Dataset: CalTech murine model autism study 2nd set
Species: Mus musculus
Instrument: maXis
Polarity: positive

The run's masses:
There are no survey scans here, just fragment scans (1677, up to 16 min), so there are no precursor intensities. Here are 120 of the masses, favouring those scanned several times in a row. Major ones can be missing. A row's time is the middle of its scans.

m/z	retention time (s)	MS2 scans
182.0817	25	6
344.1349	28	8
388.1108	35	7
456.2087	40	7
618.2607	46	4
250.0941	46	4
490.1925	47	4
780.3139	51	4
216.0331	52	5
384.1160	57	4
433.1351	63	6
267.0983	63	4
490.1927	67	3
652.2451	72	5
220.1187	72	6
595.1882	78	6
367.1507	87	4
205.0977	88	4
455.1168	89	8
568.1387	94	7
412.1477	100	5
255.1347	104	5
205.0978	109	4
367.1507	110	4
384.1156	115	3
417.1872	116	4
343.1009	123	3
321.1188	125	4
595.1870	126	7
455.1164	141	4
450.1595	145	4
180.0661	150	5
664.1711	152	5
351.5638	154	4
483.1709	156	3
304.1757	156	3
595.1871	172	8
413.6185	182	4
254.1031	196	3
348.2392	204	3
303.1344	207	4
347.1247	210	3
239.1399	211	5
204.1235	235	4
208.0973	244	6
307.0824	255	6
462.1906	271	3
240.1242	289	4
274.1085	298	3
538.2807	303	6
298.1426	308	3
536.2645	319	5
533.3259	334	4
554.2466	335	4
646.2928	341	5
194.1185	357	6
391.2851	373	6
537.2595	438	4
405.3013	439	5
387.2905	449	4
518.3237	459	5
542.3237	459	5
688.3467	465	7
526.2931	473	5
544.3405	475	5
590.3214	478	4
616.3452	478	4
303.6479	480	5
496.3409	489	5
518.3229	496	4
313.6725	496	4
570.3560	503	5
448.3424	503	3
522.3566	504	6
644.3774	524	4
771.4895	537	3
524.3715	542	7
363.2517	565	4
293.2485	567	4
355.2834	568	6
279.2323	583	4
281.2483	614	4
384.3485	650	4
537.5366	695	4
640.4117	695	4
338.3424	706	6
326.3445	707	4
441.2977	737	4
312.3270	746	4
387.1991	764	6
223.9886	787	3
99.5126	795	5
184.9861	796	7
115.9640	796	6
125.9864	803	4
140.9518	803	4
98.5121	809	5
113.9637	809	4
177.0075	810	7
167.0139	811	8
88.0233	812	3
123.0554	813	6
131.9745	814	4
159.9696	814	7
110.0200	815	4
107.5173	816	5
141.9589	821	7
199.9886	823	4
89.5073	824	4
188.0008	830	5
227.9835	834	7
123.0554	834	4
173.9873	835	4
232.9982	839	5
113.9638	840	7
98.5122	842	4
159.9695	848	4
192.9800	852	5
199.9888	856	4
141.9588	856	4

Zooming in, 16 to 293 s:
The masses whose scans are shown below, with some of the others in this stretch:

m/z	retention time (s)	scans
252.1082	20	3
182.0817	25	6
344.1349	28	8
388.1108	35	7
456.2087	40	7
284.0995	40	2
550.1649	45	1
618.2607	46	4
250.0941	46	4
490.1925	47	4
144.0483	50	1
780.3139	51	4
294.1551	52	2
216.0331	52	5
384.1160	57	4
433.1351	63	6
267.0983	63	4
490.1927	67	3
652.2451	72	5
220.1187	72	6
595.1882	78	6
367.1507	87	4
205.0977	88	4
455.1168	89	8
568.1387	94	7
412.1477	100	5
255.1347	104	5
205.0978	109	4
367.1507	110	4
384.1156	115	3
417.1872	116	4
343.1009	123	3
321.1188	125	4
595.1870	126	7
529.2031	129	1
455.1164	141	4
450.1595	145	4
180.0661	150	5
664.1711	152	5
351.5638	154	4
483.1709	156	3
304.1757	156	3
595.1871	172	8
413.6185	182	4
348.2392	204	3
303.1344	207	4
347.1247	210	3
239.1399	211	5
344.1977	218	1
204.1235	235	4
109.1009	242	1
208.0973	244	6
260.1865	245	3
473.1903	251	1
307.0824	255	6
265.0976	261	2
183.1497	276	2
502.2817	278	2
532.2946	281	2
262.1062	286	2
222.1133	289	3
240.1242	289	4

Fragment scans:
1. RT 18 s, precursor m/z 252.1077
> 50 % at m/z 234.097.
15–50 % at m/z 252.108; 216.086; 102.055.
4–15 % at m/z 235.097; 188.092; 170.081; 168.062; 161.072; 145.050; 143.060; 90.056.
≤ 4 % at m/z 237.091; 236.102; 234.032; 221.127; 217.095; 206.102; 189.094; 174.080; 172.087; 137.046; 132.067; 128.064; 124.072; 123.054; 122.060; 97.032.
Likely formula C9H17NO7 ([M+H]+, ion C9H18NO7+). Confidence 0.97.
Peak assignments:
- 90.056 C3H8NO2+ (C6H10O5 lost)
- 102.055 C4H8NO2+ (C5H10O5 lost)
- 145.050 C6H9O4+ (C3H9NO3 lost)
- 170.081 C8H12NO3+
- 188.092 C8H14NO4+ (CH2O2 + H2O lost)
- 216.086 C9H14NO5+ (2 H2O lost)
- 234.097 C9H16NO6+ (H2O lost)
- 252.108 precursor
Chance of each structure for C9H17NO7 [M+H]+:
- N-(1-Deoxy-1-fructosyl)alanine, CC(NCC1(O)OC(CO)C(O)C1O)C(=O)O: 21%
- N-(1-deoxy-fructopyranos-1-yl)-alanine betaine, CC(NCC1(O)OCC(O)C(O)C1O)C(=O)O: 16%
- CC(NC(C=O)C(O)C(O)C(O)CO)C(=O)O: 14%
- CC(NCC(=O)C(O)C(O)C(O)CO)C(=O)O: 4%
- other: 45%

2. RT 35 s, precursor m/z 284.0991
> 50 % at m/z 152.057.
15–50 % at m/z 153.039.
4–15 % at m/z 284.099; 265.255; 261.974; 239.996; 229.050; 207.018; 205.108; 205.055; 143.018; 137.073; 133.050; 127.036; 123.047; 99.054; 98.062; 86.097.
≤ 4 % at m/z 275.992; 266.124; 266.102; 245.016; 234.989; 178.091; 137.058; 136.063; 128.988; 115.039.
Likely formula C10H13N5O5 ([M+H]+, ion C10H14N5O5+). Confidence 0.92. Likely class: Purine nucleosides.
Peak assignments:
- 152.057 C5H6N5O+ (C5H8O4 lost)
- 284.099 precursor
Chance of each structure for C10H13N5O5 [M+H]+:
- Guanosine, Nc1nc2c(ncn2C2OC(CO)C(O)C2O)c(=O)[nH]1: 16%
- Crotonoside, Nc1nc(O)nc2c1ncn2C1OC(CO)C(O)C1O: 6%
- OCC1OC(n2cnc3c(NO)ncnc32)C(O)C1O: 4%
- other: 74%

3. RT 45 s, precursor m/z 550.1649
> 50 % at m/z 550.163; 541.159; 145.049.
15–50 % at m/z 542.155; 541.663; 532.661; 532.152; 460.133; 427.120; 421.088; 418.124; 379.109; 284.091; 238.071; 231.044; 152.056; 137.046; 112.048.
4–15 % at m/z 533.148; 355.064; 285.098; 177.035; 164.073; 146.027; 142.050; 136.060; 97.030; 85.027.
Mass differences fit H2O to 532.152, C5H8O4 to 418.124. By mass alone: 142.050 C6H8NO3+.

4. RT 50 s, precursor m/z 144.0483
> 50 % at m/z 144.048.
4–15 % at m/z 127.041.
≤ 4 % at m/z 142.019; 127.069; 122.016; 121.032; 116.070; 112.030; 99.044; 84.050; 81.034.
Tentative composition C6H10NOS+.

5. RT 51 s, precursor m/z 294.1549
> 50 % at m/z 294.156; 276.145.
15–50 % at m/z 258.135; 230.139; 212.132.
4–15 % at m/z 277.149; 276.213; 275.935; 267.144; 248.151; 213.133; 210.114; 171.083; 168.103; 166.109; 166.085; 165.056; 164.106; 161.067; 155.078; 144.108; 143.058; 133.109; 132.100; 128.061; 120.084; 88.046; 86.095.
Likely formula C12H23NO7 ([M+H]+, ion C12H24NO7+). Confidence 0.99.
Peak assignments:
- 164.106 C10H14NO+
- 165.056 C9H9O3+
- 168.103 C9H14NO2+
- 210.114 C11H16NO3+
- 230.139 C11H20NO4+ (CH2O2 + H2O lost)
- 258.135 C12H20NO5+ (2 H2O lost)
- 267.144 C11H23O7+ (HCN lost)
- 276.145 C12H22NO6+ (H2O lost)
- 294.156 precursor

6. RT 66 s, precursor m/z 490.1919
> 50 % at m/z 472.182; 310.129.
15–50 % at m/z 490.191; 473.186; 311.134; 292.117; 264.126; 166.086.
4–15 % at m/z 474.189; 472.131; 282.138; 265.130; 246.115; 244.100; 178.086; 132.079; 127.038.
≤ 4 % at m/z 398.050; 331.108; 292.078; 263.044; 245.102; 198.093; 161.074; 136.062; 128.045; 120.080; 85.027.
Likely formula C21H31NO12 ([M+H]+, ion C21H32NO12+). Confidence 0.98.
Peak assignments:
- 127.038 C6H7O3+
- 166.086 C9H12NO2+
- 178.086 C10H12NO2+
- 292.117 C15H18NO5+ (C6H14O7 lost)
- 310.129 C15H20NO6+ (C6H12O6 lost)
- 472.182 C21H30NO11+ (H2O lost)
- 490.191 precursor

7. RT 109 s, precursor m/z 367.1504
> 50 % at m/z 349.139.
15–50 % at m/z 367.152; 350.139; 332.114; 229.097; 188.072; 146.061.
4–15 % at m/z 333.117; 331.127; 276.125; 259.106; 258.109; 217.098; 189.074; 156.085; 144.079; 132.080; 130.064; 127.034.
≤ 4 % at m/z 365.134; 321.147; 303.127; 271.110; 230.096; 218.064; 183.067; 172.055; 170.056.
Likely formula C17H22N2O7 ([M+H]+, ion C17H23N2O7+). Confidence 0.94.
Peak assignments:
- 130.064 C9H8N+
- 132.080 C9H10N+
- 146.061 C9H8NO+
- 217.098 C12H13N2O2+ (C5H10O5 lost)
- 229.097 C13H13N2O2+ (C4H10O5 lost)
- 331.127 C17H19N2O5+ (2 H2O lost)
- 332.114 C17H18NO6+ (H2O + NH3 lost)
- 349.139 C17H21N2O6+ (H2O lost)
- 367.152 precursor

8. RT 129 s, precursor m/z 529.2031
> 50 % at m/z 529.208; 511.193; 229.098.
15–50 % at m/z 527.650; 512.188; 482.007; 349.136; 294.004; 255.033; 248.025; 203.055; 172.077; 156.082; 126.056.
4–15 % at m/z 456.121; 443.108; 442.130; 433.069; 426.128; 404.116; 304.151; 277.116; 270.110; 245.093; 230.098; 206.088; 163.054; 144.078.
Ranked ion formulas (unconfirmed): C23H33N2O12+ 0.41. Mass differences fit H2O to 511.193. By mass alone: 156.082 C11H10N+, 126.056 C6H8NO2+.

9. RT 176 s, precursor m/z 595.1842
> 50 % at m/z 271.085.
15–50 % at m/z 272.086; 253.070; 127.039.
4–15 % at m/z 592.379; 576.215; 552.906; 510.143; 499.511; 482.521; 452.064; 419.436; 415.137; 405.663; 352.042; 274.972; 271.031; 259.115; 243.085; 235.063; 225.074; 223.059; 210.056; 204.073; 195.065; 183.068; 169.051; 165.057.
Tentative composition C24H35O17+. A better scan would help confirm this. Some main peaks are unassigned, so the spectrum may be mixed.

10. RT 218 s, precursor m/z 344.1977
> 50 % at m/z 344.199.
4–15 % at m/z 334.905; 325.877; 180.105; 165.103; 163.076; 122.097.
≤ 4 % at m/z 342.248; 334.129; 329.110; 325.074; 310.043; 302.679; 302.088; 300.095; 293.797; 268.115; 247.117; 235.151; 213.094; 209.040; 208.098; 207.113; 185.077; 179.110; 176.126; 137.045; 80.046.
By mass alone: 122.097 C8H12N+.

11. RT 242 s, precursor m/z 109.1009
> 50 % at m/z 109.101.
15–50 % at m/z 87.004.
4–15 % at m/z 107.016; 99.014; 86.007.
Tentative composition C8H13+. Possibly formed in the source.

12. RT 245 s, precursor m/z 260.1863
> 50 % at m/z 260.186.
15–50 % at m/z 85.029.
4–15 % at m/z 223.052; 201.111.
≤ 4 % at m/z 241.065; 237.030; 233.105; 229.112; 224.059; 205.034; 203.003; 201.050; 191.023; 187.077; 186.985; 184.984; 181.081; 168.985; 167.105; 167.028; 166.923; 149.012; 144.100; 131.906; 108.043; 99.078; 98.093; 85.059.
Ion formula C13H26NO4+; adduct and structure open. Confidence 0.99. Likely class: Fatty Acyls.
Peak assignments:
- 85.029 C4H5O2+ (C9H21NO2 lost)
- 201.111 C10H17O4+ (C3H9N lost)
- 260.186 precursor

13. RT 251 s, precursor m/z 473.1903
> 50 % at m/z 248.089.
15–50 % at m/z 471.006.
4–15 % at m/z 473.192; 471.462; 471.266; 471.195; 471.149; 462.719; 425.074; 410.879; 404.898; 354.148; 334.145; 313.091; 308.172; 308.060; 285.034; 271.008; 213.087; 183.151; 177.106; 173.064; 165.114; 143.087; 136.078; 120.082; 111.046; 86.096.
By mass alone: 120.082 C8H10N+, 86.096 C5H12N+.

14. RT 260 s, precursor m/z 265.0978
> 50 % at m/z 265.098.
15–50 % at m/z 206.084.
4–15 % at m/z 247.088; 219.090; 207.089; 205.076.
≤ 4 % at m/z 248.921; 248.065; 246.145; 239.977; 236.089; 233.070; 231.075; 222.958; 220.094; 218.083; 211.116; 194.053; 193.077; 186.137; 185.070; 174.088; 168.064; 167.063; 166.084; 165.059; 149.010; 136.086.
Likely formula C16H12N2O2 ([M+H]+, ion C16H13N2O2+). Confidence 0.96.
Peak assignments:
- 193.077 C13H9N2+ (C3H4O2 lost)
- 205.076 C14H9N2+ (C2H4O2 lost)
- 206.084 C14H10N2+•
- 233.070 C15H9N2O+ (CH4O lost)
- 247.088 C16H11N2O+ (H2O lost)
- 265.098 precursor
Chance of each structure for C16H12N2O2 [M+H]+:
- Perlolyrine, OCc1ccc(-c2nccc3c2[nH]c2ccccc23)o1: 47%
- OCc1ccc(-c2nccc3[nH]c4ccccc4c23)o1: 18%
- [2-(9H-pyrido[3,4-b]indol-1-yl)furan-3-yl]methanol, OCc1ccoc1-c1nccc2c1[nH]c1ccccc12: 6%
- other: 29%

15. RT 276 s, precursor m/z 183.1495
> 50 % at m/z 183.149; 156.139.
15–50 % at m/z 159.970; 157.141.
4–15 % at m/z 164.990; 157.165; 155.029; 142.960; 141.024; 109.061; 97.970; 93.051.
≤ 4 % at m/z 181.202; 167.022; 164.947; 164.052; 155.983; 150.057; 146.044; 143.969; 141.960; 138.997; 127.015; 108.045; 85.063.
Likely formula C10H18N2O ([M+H]+, ion C10H19N2O+). A better scan would help confirm this. Confidence 0.91.
Peak assignments:
- 156.139 C9H18NO+ (HCN lost)
- 183.149 precursor

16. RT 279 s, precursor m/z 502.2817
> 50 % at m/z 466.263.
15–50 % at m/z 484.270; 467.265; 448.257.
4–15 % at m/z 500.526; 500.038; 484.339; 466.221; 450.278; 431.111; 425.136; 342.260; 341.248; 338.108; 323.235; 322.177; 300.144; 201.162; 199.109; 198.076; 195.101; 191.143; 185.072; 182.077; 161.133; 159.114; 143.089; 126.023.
Tentative composition C28H40NO7+.

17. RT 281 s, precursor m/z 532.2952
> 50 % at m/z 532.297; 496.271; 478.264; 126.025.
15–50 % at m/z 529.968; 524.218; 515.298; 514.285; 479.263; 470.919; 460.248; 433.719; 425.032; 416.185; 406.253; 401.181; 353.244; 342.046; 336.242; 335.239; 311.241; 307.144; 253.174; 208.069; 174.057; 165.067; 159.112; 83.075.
Ion formula C26H46NO8S+; adduct and structure open.

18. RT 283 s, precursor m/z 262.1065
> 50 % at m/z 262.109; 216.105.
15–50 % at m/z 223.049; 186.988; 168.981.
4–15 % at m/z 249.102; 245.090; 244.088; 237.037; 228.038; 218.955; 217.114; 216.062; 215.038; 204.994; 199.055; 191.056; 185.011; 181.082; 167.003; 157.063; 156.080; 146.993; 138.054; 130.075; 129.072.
Tentative composition C14H16NO4+. A better scan would help confirm this.

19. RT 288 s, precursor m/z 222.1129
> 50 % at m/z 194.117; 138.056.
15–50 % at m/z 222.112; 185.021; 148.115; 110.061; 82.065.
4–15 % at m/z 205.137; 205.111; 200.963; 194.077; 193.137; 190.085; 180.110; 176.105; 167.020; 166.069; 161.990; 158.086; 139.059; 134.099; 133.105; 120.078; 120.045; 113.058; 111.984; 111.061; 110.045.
Likely formula C12H15NO3 ([M+H]+, ion C12H16NO3+).

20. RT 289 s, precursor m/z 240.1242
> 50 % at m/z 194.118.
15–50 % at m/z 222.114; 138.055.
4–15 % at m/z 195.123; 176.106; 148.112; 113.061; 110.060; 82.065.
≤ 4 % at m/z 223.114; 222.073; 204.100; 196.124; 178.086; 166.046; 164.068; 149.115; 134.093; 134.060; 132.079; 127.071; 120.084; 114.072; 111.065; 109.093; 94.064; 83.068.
Likely formula C12H17NO4 ([M+H]+, ion C12H18NO4+). Confidence 0.98.
Peak assignments:
- 82.065 C5H8N+ (C7H10O4 lost)
- 110.060 C6H8NO+ (C6H10O3 lost)
- 113.061 C6H9O2+ (C6H9NO2 lost)
- 138.055 C7H8NO2+ (C5H10O2 lost)
- 148.112 C10H14N+ (C2H4O4 lost)
- 194.118 C11H16NO2+ (CH2O2 lost)
- 222.114 C12H16NO3+ (H2O lost)

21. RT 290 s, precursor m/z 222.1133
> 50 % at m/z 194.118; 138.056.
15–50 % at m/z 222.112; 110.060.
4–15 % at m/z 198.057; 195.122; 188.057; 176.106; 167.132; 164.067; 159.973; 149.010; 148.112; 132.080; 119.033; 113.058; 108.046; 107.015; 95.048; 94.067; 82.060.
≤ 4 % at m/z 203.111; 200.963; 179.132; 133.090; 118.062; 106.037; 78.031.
Comes out with scan 20, and the two masses fit one molecule, C12H17NO4, as [M+H]+ there and [M+H-H2O]+ here. So this ion is probably C12H16NO3+.
Peak assignments:
- 95.048 C6H7O+ (C6H9NO2 lost)
- 110.060 C6H8NO+ (C6H8O2 lost)
- 132.080 C9H10N+ (C3H6O3 lost)
- 138.056 C7H8NO2+ (C5H8O lost)
- 148.112 C10H14N+ (C2H2O3 lost)
- 176.106 C11H14NO+ (CH2O2 lost)
- 194.118 C11H16NO2+ (CO lost)
- 222.112 precursor
Chance of each structure for C12H15NO3 [M+H]+:
- CCC(C)C1C(=O)OCc2ccc(C=O)n21: 35%
- Cc1ccc(C=O)n1C1C(=O)OC(C)C1C (in silico): 3%
- other: 62%

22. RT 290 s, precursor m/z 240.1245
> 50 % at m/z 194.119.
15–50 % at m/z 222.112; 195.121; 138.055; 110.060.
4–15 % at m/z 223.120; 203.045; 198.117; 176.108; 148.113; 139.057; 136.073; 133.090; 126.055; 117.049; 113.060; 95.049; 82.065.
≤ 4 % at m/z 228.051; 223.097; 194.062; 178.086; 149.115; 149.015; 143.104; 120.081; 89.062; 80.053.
Likely formula C12H17NO4 ([M+H]+, ion C12H18NO4+). Confidence 0.95.
Peak assignments:
- 82.065 C5H8N+ (C7H10O4 lost)
- 95.049 C6H7O+ (C6H11NO3 lost)
- 110.060 C6H8NO+ (C6H10O3 lost)
- 113.060 C6H9O2+ (C6H9NO2 lost)
- 126.055 C6H8NO2+ (C6H10O2 lost)
- 138.055 C7H8NO2+ (C5H10O2 lost)
- 148.113 C10H14N+ (C2H4O4 lost)
- 176.108 C11H14NO+ (CH2O2 + H2O lost)
- 222.112 C12H16NO3+ (H2O lost)

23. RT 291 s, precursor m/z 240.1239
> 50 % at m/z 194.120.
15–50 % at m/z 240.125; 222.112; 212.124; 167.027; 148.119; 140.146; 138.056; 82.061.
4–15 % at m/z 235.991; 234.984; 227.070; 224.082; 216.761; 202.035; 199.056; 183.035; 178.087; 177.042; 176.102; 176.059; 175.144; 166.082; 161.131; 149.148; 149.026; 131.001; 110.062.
Tentative composition C12H18NO4+.

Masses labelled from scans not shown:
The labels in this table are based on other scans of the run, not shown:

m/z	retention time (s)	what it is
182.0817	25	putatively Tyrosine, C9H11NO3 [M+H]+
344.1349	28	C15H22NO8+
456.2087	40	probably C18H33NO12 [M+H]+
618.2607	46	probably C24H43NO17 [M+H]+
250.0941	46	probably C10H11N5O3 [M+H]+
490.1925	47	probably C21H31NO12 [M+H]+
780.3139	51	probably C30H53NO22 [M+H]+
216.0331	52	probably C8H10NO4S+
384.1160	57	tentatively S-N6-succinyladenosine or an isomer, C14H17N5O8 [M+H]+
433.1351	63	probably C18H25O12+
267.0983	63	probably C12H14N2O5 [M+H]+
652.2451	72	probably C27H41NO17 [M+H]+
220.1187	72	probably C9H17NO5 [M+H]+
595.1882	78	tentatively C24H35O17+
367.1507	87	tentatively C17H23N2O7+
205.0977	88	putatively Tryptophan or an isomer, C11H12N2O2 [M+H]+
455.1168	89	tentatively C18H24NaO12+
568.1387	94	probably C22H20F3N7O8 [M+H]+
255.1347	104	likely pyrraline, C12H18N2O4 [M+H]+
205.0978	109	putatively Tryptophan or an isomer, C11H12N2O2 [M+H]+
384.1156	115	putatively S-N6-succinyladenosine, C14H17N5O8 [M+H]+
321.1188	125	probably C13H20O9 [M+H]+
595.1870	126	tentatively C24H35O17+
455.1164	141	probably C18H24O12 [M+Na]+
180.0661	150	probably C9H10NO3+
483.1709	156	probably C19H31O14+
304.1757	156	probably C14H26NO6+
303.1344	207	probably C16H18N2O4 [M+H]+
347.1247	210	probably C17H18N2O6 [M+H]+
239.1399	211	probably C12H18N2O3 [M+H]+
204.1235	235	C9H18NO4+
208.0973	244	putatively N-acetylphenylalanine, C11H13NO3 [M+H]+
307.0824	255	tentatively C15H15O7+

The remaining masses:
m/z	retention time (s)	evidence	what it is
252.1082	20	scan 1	probably C9H17NO7 [M+H]+
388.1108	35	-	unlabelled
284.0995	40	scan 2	probably C10H13N5O5 [M+H]+
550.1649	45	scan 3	unlabelled
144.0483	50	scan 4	tentatively C6H10NOS+
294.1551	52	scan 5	probably C12H23NO7 [M+H]+
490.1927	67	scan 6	probably C21H31NO12 [M+H]+
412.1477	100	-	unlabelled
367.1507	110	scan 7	probably C17H22N2O7 [M+H]+
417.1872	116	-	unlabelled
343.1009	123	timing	probably [M+Na]+ of the molecule that gives 321.1188 (C13H20O9)
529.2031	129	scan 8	unlabelled
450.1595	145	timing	probably [M+NH4]+ of the molecule that gives 455.1164 (C18H24O12)
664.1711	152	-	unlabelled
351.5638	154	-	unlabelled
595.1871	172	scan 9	tentatively C24H35O17+ (the spectrum may be mixed)
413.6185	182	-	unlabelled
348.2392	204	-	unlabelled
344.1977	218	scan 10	unlabelled
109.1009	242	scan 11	tentatively C8H13+
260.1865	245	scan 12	C13H26NO4+
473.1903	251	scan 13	unlabelled
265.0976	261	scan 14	probably C16H12N2O2 [M+H]+
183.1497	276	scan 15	probably C10H18N2O [M+H]+
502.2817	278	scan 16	tentatively C28H40NO7+
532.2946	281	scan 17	probably C26H46NO8S+
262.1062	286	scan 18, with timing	tentatively C14H16NO4+, though it may just be [M+Na]+ of the molecule that gives 240.1242 (C12H17NO4)
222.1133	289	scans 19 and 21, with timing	probably [M+H-H2O]+ of the molecule that gives 240.1242 (C12H17NO4)
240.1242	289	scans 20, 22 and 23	probably C12H17NO4 [M+H]+

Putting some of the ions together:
- At 125 s, 2 masses probably come from one molecule, C13H20O9: 321.1188 [M+H]+ and 343.1009 [M+Na]+.
- At 141 s, 2 masses probably come from one molecule, C18H24O12: 455.1164 [M+Na]+ and 450.1595 [M+NH4]+.
- At 289 s, 2 masses probably come from one molecule, C12H17NO4: 240.1242 [M+H]+ and 222.1133 [M+H-H2O]+.